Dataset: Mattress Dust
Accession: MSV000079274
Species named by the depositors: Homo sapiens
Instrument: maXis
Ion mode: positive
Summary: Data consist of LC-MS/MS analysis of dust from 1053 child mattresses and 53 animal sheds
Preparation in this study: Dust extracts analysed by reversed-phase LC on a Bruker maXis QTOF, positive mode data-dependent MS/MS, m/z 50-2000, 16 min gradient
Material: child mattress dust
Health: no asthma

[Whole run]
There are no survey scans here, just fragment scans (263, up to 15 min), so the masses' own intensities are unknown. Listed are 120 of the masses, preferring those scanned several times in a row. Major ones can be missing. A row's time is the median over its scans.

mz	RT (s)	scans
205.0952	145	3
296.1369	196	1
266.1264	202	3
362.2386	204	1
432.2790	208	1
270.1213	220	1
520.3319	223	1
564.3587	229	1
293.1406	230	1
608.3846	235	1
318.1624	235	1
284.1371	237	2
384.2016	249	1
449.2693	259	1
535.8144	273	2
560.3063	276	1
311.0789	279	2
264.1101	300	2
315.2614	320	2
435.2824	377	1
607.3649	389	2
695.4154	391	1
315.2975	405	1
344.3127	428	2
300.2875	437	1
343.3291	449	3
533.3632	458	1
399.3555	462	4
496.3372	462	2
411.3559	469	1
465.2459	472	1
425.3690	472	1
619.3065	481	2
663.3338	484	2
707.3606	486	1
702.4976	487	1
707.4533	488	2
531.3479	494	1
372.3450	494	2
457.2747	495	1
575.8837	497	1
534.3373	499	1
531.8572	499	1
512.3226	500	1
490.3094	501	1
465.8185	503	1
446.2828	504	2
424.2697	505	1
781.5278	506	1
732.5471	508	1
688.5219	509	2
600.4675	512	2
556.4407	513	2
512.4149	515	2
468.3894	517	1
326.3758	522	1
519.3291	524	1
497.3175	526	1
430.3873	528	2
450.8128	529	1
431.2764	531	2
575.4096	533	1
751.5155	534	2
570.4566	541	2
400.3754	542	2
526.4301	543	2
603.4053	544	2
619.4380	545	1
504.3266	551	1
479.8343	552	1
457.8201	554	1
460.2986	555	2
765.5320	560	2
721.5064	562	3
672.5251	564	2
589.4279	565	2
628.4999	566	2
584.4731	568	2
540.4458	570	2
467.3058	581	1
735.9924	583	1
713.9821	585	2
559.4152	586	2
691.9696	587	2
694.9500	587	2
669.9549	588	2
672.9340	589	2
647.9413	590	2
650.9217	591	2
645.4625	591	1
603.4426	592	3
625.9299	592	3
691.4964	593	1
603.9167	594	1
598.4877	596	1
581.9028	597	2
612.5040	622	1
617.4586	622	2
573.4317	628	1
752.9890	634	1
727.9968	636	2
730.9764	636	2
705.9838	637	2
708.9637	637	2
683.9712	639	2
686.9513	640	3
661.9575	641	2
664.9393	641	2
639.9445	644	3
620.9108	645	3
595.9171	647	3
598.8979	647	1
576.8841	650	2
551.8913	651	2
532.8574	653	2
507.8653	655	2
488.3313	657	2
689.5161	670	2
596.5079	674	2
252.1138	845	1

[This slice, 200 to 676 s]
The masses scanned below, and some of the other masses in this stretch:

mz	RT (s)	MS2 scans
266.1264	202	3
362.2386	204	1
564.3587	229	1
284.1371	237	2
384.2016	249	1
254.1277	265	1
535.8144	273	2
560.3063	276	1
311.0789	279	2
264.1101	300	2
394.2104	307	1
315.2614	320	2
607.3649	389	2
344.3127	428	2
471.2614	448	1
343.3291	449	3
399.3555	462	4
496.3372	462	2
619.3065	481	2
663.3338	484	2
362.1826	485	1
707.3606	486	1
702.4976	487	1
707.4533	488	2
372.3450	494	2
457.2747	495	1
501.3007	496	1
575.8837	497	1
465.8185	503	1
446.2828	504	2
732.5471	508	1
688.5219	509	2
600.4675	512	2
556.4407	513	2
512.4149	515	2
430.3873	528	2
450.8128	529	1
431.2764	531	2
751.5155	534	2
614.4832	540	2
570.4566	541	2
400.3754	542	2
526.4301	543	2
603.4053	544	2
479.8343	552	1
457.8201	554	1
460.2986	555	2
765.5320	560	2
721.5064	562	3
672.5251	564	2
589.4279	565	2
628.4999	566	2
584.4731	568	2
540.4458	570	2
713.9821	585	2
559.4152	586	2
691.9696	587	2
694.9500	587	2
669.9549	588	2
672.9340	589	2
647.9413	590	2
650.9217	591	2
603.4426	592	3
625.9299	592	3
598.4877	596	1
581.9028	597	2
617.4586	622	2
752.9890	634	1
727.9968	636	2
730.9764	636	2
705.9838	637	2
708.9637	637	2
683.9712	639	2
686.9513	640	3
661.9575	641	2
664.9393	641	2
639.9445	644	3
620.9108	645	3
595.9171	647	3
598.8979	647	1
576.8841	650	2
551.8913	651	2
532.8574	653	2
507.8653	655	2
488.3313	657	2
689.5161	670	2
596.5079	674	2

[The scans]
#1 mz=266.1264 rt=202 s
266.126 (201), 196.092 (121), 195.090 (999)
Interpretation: Ion C16H16N3O+, likely [M+H]+ of C16H15N3O; structure open.
Fragment ions: m/z 195.090 C13H11N2+ loss of C3H5NO; m/z 266.126 precursor

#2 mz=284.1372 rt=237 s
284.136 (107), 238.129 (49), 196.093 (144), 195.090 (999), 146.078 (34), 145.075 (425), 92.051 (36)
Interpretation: Ion C16H18N3O2+, likely [M+H]+ of C16H17N3O2; structure open. Class: Carboxylic acids and derivatives.
Structure candidates for C16H17N3O2 [M+H]+, most likely first: CC(N=C(Nc1ccccc1)Nc1ccccc1)C(=O)O (in silico) (0.20); other (0.80)
Fragment ions: m/z 145.075 C9H9N2+; m/z 195.090 C13H11N2+ loss of C3H7NO2; m/z 284.136 precursor

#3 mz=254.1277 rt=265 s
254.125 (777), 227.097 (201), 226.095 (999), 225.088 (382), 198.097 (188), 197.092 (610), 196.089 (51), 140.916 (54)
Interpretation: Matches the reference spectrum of Ethacridine. Formula C15H15N3O, ion [M+H]+, structure O(CC)c1ccc2nc3cc(N)ccc3c(N)c2c1. Class: Organoheterocyclic compounds > Quinolines and derivatives.
Fragment ions: m/z 226.095 C13H12N3O+ loss of C2H4

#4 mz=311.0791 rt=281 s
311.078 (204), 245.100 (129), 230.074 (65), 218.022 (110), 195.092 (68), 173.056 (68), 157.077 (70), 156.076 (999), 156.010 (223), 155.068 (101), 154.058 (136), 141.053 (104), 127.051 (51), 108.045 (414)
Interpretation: Likely Sulfadimethoxine, COc1cc(NS(=O)(=O)c2ccc(N)cc2)nc(OC)n1 (C12H14N4O4S, [M+H]+). Class: Benzene and substituted derivatives.
Structure candidates for C12H14N4O4S [M+H]+, most likely first: Sulfadimethoxine, COc1cc(NS(=O)(=O)c2ccc(N)cc2)nc(OC)n1 (0.77); sulphamoprine, COc1cc(OC)nc(NS(=O)(=O)c2ccc(N)cc2)n1 (0.09); Sulfadoxine, COc1ncnc(NS(=O)(=O)c2ccc(N)cc2)c1OC (0.05); other (0.09)
Fragment ions: m/z 108.045 C6H6NO+; m/z 127.051 C5H7N2O2+; m/z 156.010 C6H6NO2S+ from *S(=O)(=O)c1ccc(N)cc1; m/z 156.076 C6H10N3O2+ from *Nc1cc(OC)nc(OC)n1; m/z 173.056 C6H9N2O4+; m/z 218.022 C6H8N3O4S+ from *S(=O)(=O)Nc1cc(OC)nc(OC)n1; m/z 311.078 precursor

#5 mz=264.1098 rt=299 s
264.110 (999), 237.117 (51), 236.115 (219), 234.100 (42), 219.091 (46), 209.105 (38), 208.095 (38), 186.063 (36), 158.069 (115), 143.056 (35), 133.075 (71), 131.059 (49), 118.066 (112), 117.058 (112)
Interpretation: Ion C16H14N3O+, likely [M+H]+ of C16H13N3O; structure open. This scan alone may not settle the call.
Fragment ions: m/z 118.066 C8H8N+; m/z 131.059 C8H7N2+; m/z 133.075 C8H9N2+; m/z 158.069 C9H8N3+; m/z 209.105 C14H13N2+ loss of C2HNO; m/z 219.091 C15H11N2+ loss of CH3NO; m/z 234.100 C15H12N3+ loss of CH2O

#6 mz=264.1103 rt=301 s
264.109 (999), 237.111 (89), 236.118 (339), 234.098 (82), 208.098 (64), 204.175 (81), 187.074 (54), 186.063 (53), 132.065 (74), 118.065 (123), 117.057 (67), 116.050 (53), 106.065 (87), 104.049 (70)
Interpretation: Mass differences fit CH2O to 234.098, C6H6 to 186.063.

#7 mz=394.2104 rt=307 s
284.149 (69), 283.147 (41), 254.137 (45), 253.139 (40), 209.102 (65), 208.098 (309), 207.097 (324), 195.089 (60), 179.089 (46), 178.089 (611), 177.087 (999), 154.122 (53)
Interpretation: Tentative composition C23H28N3O3+. This scan alone may not settle the call. Much of the strong signal is not assigned to this ion.

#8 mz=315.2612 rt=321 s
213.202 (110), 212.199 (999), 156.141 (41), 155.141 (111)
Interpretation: [M+H]+ of C17H34N2O3; best candidate, uncertain: 2-[3-(decanoylamino)propyl-dimethylazaniumyl]acetate, CCCCCCCCCC(=O)NCCC[N+](C)(C)CC(=O)[O-].
Structure candidates for C17H34N2O3 [M+H]+, most likely first: 2-[3-(decanoylamino)propyl-dimethylazaniumyl]acetate, CCCCCCCCCC(=O)NCCC[N+](C)(C)CC(=O)[O-] (0.54); other (0.46)
Fragment ions: m/z 155.141 C10H19O+; m/z 212.199 C13H26NO+

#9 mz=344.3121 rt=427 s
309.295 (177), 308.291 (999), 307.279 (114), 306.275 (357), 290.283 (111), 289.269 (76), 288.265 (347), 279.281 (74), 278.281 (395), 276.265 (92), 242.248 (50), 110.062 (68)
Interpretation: Tentative composition C20H42NO3+. This scan alone may not settle the call.

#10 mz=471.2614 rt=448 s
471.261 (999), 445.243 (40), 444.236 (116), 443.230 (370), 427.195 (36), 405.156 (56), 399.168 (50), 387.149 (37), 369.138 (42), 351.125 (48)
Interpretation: Composition C30H35N2O3+; not identified further. Class: Benzopyrans.
Fragment ions: m/z 399.168 C25H23N2O3+ loss of C5H12; m/z 443.230 C28H31N2O3+ loss of C2H4; m/z 445.243 C28H33N2O3+ loss of C2H2; m/z 471.261 precursor

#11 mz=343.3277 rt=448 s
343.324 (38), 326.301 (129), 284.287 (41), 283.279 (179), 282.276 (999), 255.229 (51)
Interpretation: Mass differences fit NH3 to 326.301. Formula candidates: C20H43N2O2+ 0.30.

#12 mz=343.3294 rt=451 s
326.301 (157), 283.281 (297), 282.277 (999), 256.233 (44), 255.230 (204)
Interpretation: Ion C20H43N2O2+, likely [M+H]+ of C20H42N2O2; structure open.
Fragment ions: m/z 255.230 C16H31O2+ loss of C4H12N2; m/z 282.277 C18H36NO+ loss of C2H7NO

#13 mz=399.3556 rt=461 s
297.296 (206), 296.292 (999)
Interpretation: [M+H]+ of C23H46N2O3; probably pendecamaine, CCCCCCCCCCCCCCCC(=O)NCCC[N+](C)(C)CC(=O)[O-] or a near isomer. Class: Carboxylic acids and derivatives.
Fragment ions: m/z 296.292 C19H38NO+

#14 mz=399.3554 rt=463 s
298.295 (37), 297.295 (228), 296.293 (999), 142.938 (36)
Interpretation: [M+H]+ of C23H46N2O3; probably pendecamaine, CCCCCCCCCCCCCCCC(=O)NCCC[N+](C)(C)CC(=O)[O-] or a near isomer. Class: Carboxylic acids and derivatives.
Fragment ions: m/z 296.293 C19H38NO+

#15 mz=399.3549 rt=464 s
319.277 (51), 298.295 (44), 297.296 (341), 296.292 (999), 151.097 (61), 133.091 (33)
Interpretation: [M+H]+ of C23H46N2O3; probably pendecamaine, CCCCCCCCCCCCCCCC(=O)NCCC[N+](C)(C)CC(=O)[O-] or a near isomer. Class: Carboxylic acids and derivatives.
Fragment ions: m/z 296.292 C19H38NO+; m/z 319.277 C20H35N2O+

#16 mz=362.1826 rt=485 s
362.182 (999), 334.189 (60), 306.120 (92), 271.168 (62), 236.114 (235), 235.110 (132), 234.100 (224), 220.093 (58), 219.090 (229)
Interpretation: Mass differences fit CO to 334.189, C4H8 to 306.120.

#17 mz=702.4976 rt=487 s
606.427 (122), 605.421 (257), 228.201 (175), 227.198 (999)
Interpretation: [M+NH4]+ of C34H68O13; a weak lead is CCCCCCCCCCCC(=O)OCCOCCOCCOCCOCCOCCOCCOCCOCCOCCOCCO or something close to it.
Fragment ions: m/z 227.198 C14H27O2+; m/z 605.421 C32H61O10+

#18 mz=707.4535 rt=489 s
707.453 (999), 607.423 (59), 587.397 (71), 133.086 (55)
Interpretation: Elutes with scan 17, and together they fit one molecule, C34H68O13, as [M+NH4]+ there and [M+Na]+ here. [M+Na]+ of C34H68O13; a weak lead is CCCCCCCCCCCC(=O)OCCOCCOCCOCCOCCOCCOCCOCCOCCOCCOCCO or something close to it. This scan alone may not settle the call.

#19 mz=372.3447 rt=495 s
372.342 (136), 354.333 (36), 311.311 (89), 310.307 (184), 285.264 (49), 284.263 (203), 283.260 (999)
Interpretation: Tentative composition C22H46NO3+.
Fragment ions: m/z 283.260 C18H35O2+ loss of C4H11NO; m/z 310.307 C20H40NO+ loss of C2H6O2

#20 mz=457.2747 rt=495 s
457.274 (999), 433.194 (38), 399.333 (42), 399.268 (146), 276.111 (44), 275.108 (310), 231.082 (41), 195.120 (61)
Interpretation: [M+Na]+ of C22H42O8; a weak lead is CCCCCCCCCCCC(=O)OCCOCCOCCOCCOCC(=O)O or something close to it. Class: Carboxylic acids and derivatives.
Fragment ions: m/z 275.108 C10H20NaO7+; m/z 399.268 C20H40NaO6+ loss of C2H2O2; m/z 457.274 precursor

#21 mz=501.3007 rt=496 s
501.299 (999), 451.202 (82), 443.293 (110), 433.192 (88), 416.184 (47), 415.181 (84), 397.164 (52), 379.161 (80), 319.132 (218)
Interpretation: Tentative composition C24H46NaO9+. This scan alone may not settle the call.

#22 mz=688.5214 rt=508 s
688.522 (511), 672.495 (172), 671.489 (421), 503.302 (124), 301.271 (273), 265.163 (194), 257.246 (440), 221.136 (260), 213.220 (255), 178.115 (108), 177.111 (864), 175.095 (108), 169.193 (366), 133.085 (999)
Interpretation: [M+NH4]+ of C34H70O12; a weak lead is CCCCCCCCCCCCOCCOCCOCCOCCOCCOCCOCCOCCOCCOCCOCCO or something close to it. Class: Organooxygen compounds.
Fragment ions: m/z 169.193 C12H25+; m/z 175.095 C8H15O4+; m/z 213.220 C14H29O+; m/z 221.136 C10H21O5+; m/z 257.246 C16H33O2+; m/z 265.163 C12H25O6+; m/z 301.271 C18H37O3+; m/z 503.302 C22H47O12+; m/z 671.489 C34H71O12+ loss of NH3; m/z 672.495 C33H70NO12+ loss of CH4; m/z 688.522 precursor

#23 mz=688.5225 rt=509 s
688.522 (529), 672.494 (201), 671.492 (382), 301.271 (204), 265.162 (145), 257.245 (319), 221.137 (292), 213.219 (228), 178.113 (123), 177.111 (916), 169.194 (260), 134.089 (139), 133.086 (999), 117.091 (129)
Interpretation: Composition C34H74NO12+; not identified further. Class: Organooxygen compounds.
Fragment ions: m/z 117.091 C6H13O2+; m/z 169.194 C12H25+; m/z 213.219 C14H29O+; m/z 221.137 C10H21O5+; m/z 257.245 C16H33O2+; m/z 265.162 C12H25O6+; m/z 301.271 C18H37O3+; m/z 671.492 C34H71O12+ loss of NH3; m/z 672.494 C33H70NO12+ loss of CH4; m/z 688.522 precursor

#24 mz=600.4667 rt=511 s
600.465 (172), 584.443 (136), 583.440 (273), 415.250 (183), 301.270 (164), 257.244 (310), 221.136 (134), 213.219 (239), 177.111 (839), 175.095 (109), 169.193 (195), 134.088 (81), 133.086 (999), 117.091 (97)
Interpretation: [M+NH4]+ of C30H62O10; a weak lead is Polidocanol, CCCCCCCCCCCCOCCOCCOCCOCCOCCOCCOCCOCCOCCO or something close to it. Class: Organooxygen compounds.
Fragment ions: m/z 117.091 C6H13O2+; m/z 175.095 C8H15O4+; m/z 221.136 C10H21O5+; m/z 415.250 C18H39O10+; m/z 583.440 C30H63O10+ loss of NH3; m/z 600.465 precursor

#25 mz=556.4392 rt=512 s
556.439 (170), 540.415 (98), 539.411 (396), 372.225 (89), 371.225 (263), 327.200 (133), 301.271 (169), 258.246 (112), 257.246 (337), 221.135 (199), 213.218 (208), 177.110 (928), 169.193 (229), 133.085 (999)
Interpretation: [M+NH4]+ of C28H58O9; a weak lead is Octaethylene glycol monododecyl ether, CCCCCCCCCCCCOCCOCCOCCOCCOCCOCCOCCOCCO or something close to it. Class: Organooxygen compounds.
Fragment ions: m/z 221.135 C17H17+; m/z 257.246 C16H33O2+; m/z 301.271 C18H37O3+; m/z 327.200 C14H31O8+; m/z 371.225 C16H35O9+; m/z 372.225 C15H34NO9+; m/z 539.411 C28H59O9+ loss of NH3; m/z 556.439 precursor

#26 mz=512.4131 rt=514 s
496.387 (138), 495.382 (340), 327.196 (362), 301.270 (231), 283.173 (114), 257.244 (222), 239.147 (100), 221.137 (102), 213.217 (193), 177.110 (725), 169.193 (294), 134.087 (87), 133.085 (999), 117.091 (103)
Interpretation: [M+NH4]+ of C26H54O8; a weak lead is Dodecylheptaglycol, CCCCCCCCCCCCOCCOCCOCCOCCOCCOCCOCCO or something close to it. Class: Organooxygen compounds.
Fragment ions: m/z 117.091 C6H13O2+; m/z 169.193 C12H25+; m/z 221.137 C10H21O5+; m/z 239.147 C10H23O6+; m/z 283.173 C12H27O7+

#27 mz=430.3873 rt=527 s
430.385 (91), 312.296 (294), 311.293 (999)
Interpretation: [M]+ of C25H52NO4; a weak lead is bis(2-hydroxyethyl)-methyl-(2-octadecanoyloxyethyl)azanium, CCCCCCCCCCCCCCCCCC(=O)OCC[N+](C)(CCO)CCO or something close to it.
Fragment ions: m/z 311.293 C20H39O2+; m/z 430.385 precursor

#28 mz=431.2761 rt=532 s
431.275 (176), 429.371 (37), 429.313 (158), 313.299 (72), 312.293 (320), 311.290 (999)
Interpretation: Tentative composition C26H39O5+. This scan alone may not settle the call. Much of the strong signal is not assigned to this ion.

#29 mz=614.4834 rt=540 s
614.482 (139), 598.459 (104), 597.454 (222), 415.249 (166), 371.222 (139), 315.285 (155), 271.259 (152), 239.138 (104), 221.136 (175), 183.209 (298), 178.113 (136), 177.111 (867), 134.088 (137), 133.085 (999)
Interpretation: [M+NH4]+ of C31H64O10; a weak lead is CCCCCCCCCCCCCOCCOCCOCCOCCOCCOCCOCCOCCOCCO or something close to it. Class: Organooxygen compounds.
Structure candidates for C31H64O10 [M+NH4]+, most likely first: CCCCCCCCCCCCCOCCOCCOCCOCCOCCOCCOCCOCCOCCO (0.37); CC(C)CCCCCCCCCCOCCOCCOCCOCCOCCOCCOCCOCCOCCO (0.06); CCCCCCCCCCC(C)COCCOCCOCCOCCOCCOCCOCCOCCOCCO (0.04); other (0.53)
Fragment ions: m/z 183.209 C13H27+; m/z 415.249 C18H39O10+; m/z 597.454 C31H65O10+ loss of NH3; m/z 614.482 precursor

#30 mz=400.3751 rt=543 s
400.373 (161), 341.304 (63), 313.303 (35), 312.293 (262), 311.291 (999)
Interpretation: [M]+ of C24H50NO3; a weak lead is 2-hydroxyethyl-dimethyl-(2-octadecanoyloxyethyl)azanium, CCCCCCCCCCCCCCCCCC(=O)OCC[N+](C)(C)CCO or something close to it.
Fragment ions: m/z 311.291 C20H39O2+ loss of C4H11NO; m/z 341.304 C21H41O3+ loss of C3H9N

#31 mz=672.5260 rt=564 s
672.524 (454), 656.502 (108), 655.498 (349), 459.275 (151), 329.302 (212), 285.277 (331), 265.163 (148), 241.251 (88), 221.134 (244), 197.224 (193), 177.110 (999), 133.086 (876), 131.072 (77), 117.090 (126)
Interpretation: [M+NH4]+ of C34H70O11; a weak lead is CCCCCCCCCCCCCCOCCOCCOCCOCCOCCOCCOCCOCCOCCOCCO or something close to it. Class: Organooxygen compounds.
Fragment ions: m/z 117.090 C6H13O2+; m/z 131.072 C6H11O3+; m/z 221.134 C17H17+; m/z 241.251 C16H33O+; m/z 265.163 C12H25O6+; m/z 285.277 C18H37O2+; m/z 329.302 C20H41O3+; m/z 459.275 C20H43O11+; m/z 655.498 C34H71O11+ loss of NH3; m/z 672.524 precursor

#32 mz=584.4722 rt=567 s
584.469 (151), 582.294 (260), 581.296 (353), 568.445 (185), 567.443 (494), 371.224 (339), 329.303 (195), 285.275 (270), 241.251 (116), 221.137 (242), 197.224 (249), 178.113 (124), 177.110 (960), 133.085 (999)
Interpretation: [M+NH4]+ of C30H62O9; a weak lead is CCCCCCCCCCCCCCOCCOCCOCCOCCOCCOCCOCCOCCO or something close to it. Class: Organooxygen compounds.
Fragment ions: m/z 221.137 C10H21O5+; m/z 241.251 C16H33O+; m/z 371.224 C16H35O9+; m/z 567.443 C30H63O9+ loss of NH3; m/z 584.469 precursor

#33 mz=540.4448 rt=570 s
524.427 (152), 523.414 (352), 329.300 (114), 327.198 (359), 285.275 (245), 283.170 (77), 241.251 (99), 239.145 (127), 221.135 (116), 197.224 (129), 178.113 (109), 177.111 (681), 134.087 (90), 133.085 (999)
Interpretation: Ion C28H62NO8+, likely [M+NH4]+ of C28H58O8; structure open. Class: Organooxygen compounds. This scan alone may not settle the call.
Structure candidates for C28H58O8 [M+NH4]+, most likely first: CCCCCCCCCCCCCCOCCOCCOCCOCCOCCOCCOCCO (0.36); other (0.64)
Fragment ions: m/z 241.251 C16H33O+; m/z 327.198 C14H31O8+; m/z 523.414 C28H59O8+ loss of NH3

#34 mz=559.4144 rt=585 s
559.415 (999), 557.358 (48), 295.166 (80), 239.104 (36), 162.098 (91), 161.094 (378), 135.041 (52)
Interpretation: Tentative composition C29H60NaO8+. This scan alone may not settle the call.
Structure candidates for C29H60O8 [M+Na]+, most likely first: CCCCCCCCCCCCCOCCOCCOCCOCCOCCOCCOCCOCC (0.22); CCCCCCCCCCCCCCCOCCOCCOCCOCCOCCOCCOCCO (0.12); CCCCCCCCCCCCOCC(C)OCC(C)OCC(C)OCCOCCOCCOCCO (0.04); CC(C)CCCC(C)CCCC(C)CCOCCOCCOCCOCCOCCOCCOCCO (0.03); other (0.59)

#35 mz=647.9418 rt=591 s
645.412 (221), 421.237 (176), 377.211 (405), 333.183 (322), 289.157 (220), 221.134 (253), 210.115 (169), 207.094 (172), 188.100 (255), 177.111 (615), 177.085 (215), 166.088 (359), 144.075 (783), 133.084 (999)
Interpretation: By mass alone: 144.075 C5H10N3O2+.

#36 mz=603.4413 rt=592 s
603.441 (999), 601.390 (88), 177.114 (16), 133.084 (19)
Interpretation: Tentative composition C31H64NaO9+. This scan alone may not settle the call.

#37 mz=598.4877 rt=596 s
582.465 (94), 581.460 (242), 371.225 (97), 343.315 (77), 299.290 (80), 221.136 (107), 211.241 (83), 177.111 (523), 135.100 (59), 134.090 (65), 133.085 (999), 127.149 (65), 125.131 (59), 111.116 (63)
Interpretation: [M+NH4]+ of C31H64O9; a weak lead is CCCCCCCCCCCCCCCOCCOCCOCCOCCOCCOCCOCCOCCO or something close to it. Class: Organooxygen compounds.
Structure candidates for C31H64O9 [M+NH4]+, most likely first: CCCCCCCCCCCCCCCOCCOCCOCCOCCOCCOCCOCCOCCO (0.41); other (0.59)
Fragment ions: m/z 111.116 C8H15+; m/z 125.131 C9H17+; m/z 127.149 C9H19+; m/z 135.100 C6H15O3+; m/z 211.241 C15H31+; m/z 371.225 C16H35O9+; m/z 581.460 C31H65O9+ loss of NH3

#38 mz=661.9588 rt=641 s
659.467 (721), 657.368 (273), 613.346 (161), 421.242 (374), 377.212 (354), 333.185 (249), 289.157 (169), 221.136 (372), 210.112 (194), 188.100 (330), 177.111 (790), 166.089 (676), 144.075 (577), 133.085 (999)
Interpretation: By mass alone: 144.075 C5H10N3O2+.

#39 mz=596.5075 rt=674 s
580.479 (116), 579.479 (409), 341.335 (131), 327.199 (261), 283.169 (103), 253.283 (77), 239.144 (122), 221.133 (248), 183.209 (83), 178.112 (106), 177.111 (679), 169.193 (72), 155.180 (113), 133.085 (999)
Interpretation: [M+NH4]+ of C32H66O8; a weak lead is CCCCCCCCCCCCCCCCCCOCCOCCOCCOCCOCCOCCOCCO or something close to it. Class: Organooxygen compounds.
Fragment ions: m/z 155.180 C11H23+; m/z 169.193 C12H25+; m/z 183.209 C13H27+; m/z 579.479 C32H67O8+ loss of NH3; m/z 580.479 C31H66NO8+ loss of CH4

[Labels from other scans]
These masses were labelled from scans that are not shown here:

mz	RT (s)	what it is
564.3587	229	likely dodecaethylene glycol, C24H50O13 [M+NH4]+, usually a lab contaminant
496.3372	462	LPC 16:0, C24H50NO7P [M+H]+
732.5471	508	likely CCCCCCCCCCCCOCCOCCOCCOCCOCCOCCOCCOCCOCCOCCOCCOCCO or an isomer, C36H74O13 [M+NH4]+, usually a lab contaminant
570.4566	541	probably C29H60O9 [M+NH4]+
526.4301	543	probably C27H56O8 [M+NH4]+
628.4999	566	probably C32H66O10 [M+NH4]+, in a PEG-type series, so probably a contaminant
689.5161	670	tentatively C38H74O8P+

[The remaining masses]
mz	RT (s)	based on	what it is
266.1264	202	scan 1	probably C16H15N3O [M+H]+
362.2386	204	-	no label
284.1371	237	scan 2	probably C16H17N3O2 [M+H]+
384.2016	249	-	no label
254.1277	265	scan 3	putatively Ethacridine, C15H15N3O [M+H]+
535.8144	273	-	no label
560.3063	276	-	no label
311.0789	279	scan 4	likely Sulfadimethoxine, C12H14N4O4S [M+H]+, often an added standard
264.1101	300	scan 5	probably C16H13N3O [M+H]+
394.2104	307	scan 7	tentatively C23H28N3O3+ (the spectrum may be mixed)
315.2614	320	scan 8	tentatively 2-[3-(decanoylamino)propyl-dimethylazaniumyl]acetate, C17H34N2O3 [M+H]+, usually a lab contaminant
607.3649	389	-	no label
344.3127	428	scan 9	tentatively C20H42NO3+
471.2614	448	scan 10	C30H35N2O3+
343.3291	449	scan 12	probably C20H42N2O2 [M+H]+
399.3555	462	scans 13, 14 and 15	likely pendecamaine or an isomer, C23H46N2O3 [M+H]+, usually a lab contaminant
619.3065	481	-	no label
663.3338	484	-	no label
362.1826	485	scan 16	no label
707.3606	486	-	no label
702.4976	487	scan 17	tentatively CCCCCCCCCCCC(=O)OCCOCCOCCOCCOCCOCCOCCOCCOCCOCCOCCO or an isomer, C34H68O13 [M+NH4]+, usually a lab contaminant
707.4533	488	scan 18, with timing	probably [M+Na]+ of the molecule that gives 702.4976 (C34H68O13), usually a lab contaminant
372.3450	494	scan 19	tentatively C22H46NO3+
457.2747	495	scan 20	tentatively CCCCCCCCCCCC(=O)OCCOCCOCCOCCOCC(=O)O or an isomer, C22H42O8 [M+Na]+, usually a lab contaminant
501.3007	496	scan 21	tentatively C24H46NaO9+
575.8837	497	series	likely a PEG-type polymer or detergent, one of a series 44.026 Da apart in neutral mass
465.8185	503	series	likely a PEG-type polymer or detergent, one of a series 44.026 Da apart in neutral mass
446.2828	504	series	likely a PEG-type polymer or detergent, one of a series 44.026 Da apart in neutral mass
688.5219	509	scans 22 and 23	tentatively CCCCCCCCCCCCOCCOCCOCCOCCOCCOCCOCCOCCOCCOCCOCCO or an isomer, C34H70O12 [M+NH4]+, usually a lab contaminant
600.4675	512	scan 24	tentatively Polidocanol or an isomer, C30H62O10 [M+NH4]+, usually a lab contaminant
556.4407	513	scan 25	tentatively Octaethylene glycol monododecyl ether or an isomer, C28H58O9 [M+NH4]+, usually a lab contaminant
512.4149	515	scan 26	tentatively Dodecylheptaglycol or an isomer, C26H54O8 [M+NH4]+, usually a lab contaminant
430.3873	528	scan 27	tentatively bis(2-hydroxyethyl)-methyl-(2-octadecanoyloxyethyl)azanium or an isomer, C25H52NO4 [M]+, usually a lab contaminant
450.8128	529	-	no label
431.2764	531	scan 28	tentatively C26H39O5+ (the spectrum may be mixed), in a PEG-type series, so probably a contaminant
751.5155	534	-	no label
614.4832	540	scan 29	tentatively CCCCCCCCCCCCCOCCOCCOCCOCCOCCOCCOCCOCCOCCO or an isomer, C31H64O10 [M+NH4]+, usually a lab contaminant
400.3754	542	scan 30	tentatively 2-hydroxyethyl-dimethyl-(2-octadecanoyloxyethyl)azanium or an isomer, C24H50NO3 [M]+, usually a lab contaminant
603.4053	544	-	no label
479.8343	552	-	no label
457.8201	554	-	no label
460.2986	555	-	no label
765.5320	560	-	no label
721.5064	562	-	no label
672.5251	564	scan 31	tentatively CCCCCCCCCCCCCCOCCOCCOCCOCCOCCOCCOCCOCCOCCOCCO or an isomer, C34H70O11 [M+NH4]+, usually a lab contaminant
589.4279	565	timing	probably [M+Na]+ of the molecule that gives 584.4731 (tentatively CCCCCCCCCCCCCCOCCOCCOCCOCCOCCOCCOCCOCCO or an isomer), usually a lab contaminant
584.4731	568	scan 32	tentatively CCCCCCCCCCCCCCOCCOCCOCCOCCOCCOCCOCCOCCO or an isomer, C30H62O9 [M+NH4]+, usually a lab contaminant
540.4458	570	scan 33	probably C28H58O8 [M+NH4]+, in a PEG-type series, so probably a contaminant
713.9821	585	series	likely a PEG-type polymer or detergent, one of a series 44.026 Da apart in neutral mass
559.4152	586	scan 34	tentatively C29H60NaO8+
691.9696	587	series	likely a PEG-type polymer or detergent, one of a series 44.026 Da apart in neutral mass
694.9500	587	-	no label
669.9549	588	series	likely a PEG-type polymer or detergent, one of a series 44.026 Da apart in neutral mass
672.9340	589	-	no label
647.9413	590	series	likely a PEG-type polymer or detergent, one of a series 44.026 Da apart in neutral mass
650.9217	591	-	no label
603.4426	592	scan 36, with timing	probably [M+Na]+ of the molecule that gives 598.4877 (tentatively CCCCCCCCCCCCCCCOCCOCCOCCOCCOCCOCCOCCOCCO or an isomer), usually a lab contaminant
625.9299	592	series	likely a PEG-type polymer or detergent, one of a series 44.026 Da apart in neutral mass
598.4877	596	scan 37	tentatively CCCCCCCCCCCCCCCOCCOCCOCCOCCOCCOCCOCCOCCO or an isomer, C31H64O9 [M+NH4]+, usually a lab contaminant
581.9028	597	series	likely a PEG-type polymer or detergent, one of a series 44.026 Da apart in neutral mass
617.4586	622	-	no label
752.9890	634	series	likely a PEG-type polymer or detergent, one of a series 44.026 Da apart in neutral mass
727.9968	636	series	likely a PEG-type polymer or detergent, one of a series 44.026 Da apart in neutral mass
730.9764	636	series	likely a PEG-type polymer or detergent, one of a series 44.026 Da apart in neutral mass
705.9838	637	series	likely a PEG-type polymer or detergent, one of a series 44.026 Da apart in neutral mass
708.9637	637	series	likely a PEG-type polymer or detergent, one of a series 44.026 Da apart in neutral mass
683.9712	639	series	likely a PEG-type polymer or detergent, one of a series 44.026 Da apart in neutral mass
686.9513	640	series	likely a PEG-type polymer or detergent, one of a series 44.026 Da apart in neutral mass
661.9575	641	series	likely a PEG-type polymer or detergent, one of a series 44.026 Da apart in neutral mass
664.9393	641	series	likely a PEG-type polymer or detergent, one of a series 44.026 Da apart in neutral mass
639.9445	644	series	likely a PEG-type polymer or detergent, one of a series 44.026 Da apart in neutral mass
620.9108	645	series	likely a PEG-type polymer or detergent, one of a series 44.026 Da apart in neutral mass
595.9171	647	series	likely a PEG-type polymer or detergent, one of a series 44.026 Da apart in neutral mass
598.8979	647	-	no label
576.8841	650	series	likely a PEG-type polymer or detergent, one of a series 44.026 Da apart in neutral mass
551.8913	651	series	likely a PEG-type polymer or detergent, one of a series 44.026 Da apart in neutral mass
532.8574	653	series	likely a PEG-type polymer or detergent, one of a series 44.026 Da apart in neutral mass
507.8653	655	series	likely a PEG-type polymer or detergent, one of a series 44.026 Da apart in neutral mass
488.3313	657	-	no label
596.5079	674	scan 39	tentatively CCCCCCCCCCCCCCCCCCOCCOCCOCCOCCOCCOCCOCCO or an isomer, C32H66O8 [M+NH4]+, usually a lab contaminant

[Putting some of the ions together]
- At 487 s, 2 masses probably come from one molecule, tentatively CCCCCCCCCCCC(=O)OCCOCCOCCOCCOCCOCCOCCOCCOCCOCCOCCO or an isomer (C34H68O13), usually a lab contaminant: 702.4976 [M+NH4]+ and 707.4533 [M+Na]+.
- At 568 s, 2 masses probably come from one molecule, tentatively CCCCCCCCCCCCCCOCCOCCOCCOCCOCCOCCOCCOCCO or an isomer (C30H62O9), usually a lab contaminant: 584.4731 [M+NH4]+ and 589.4279 [M+Na]+.
- At 596 s, 2 masses probably come from one molecule, tentatively CCCCCCCCCCCCCCCOCCOCCOCCOCCOCCOCCOCCOCCO or an isomer (C31H64O9), usually a lab contaminant: 598.4877 [M+NH4]+ and 603.4426 [M+Na]+.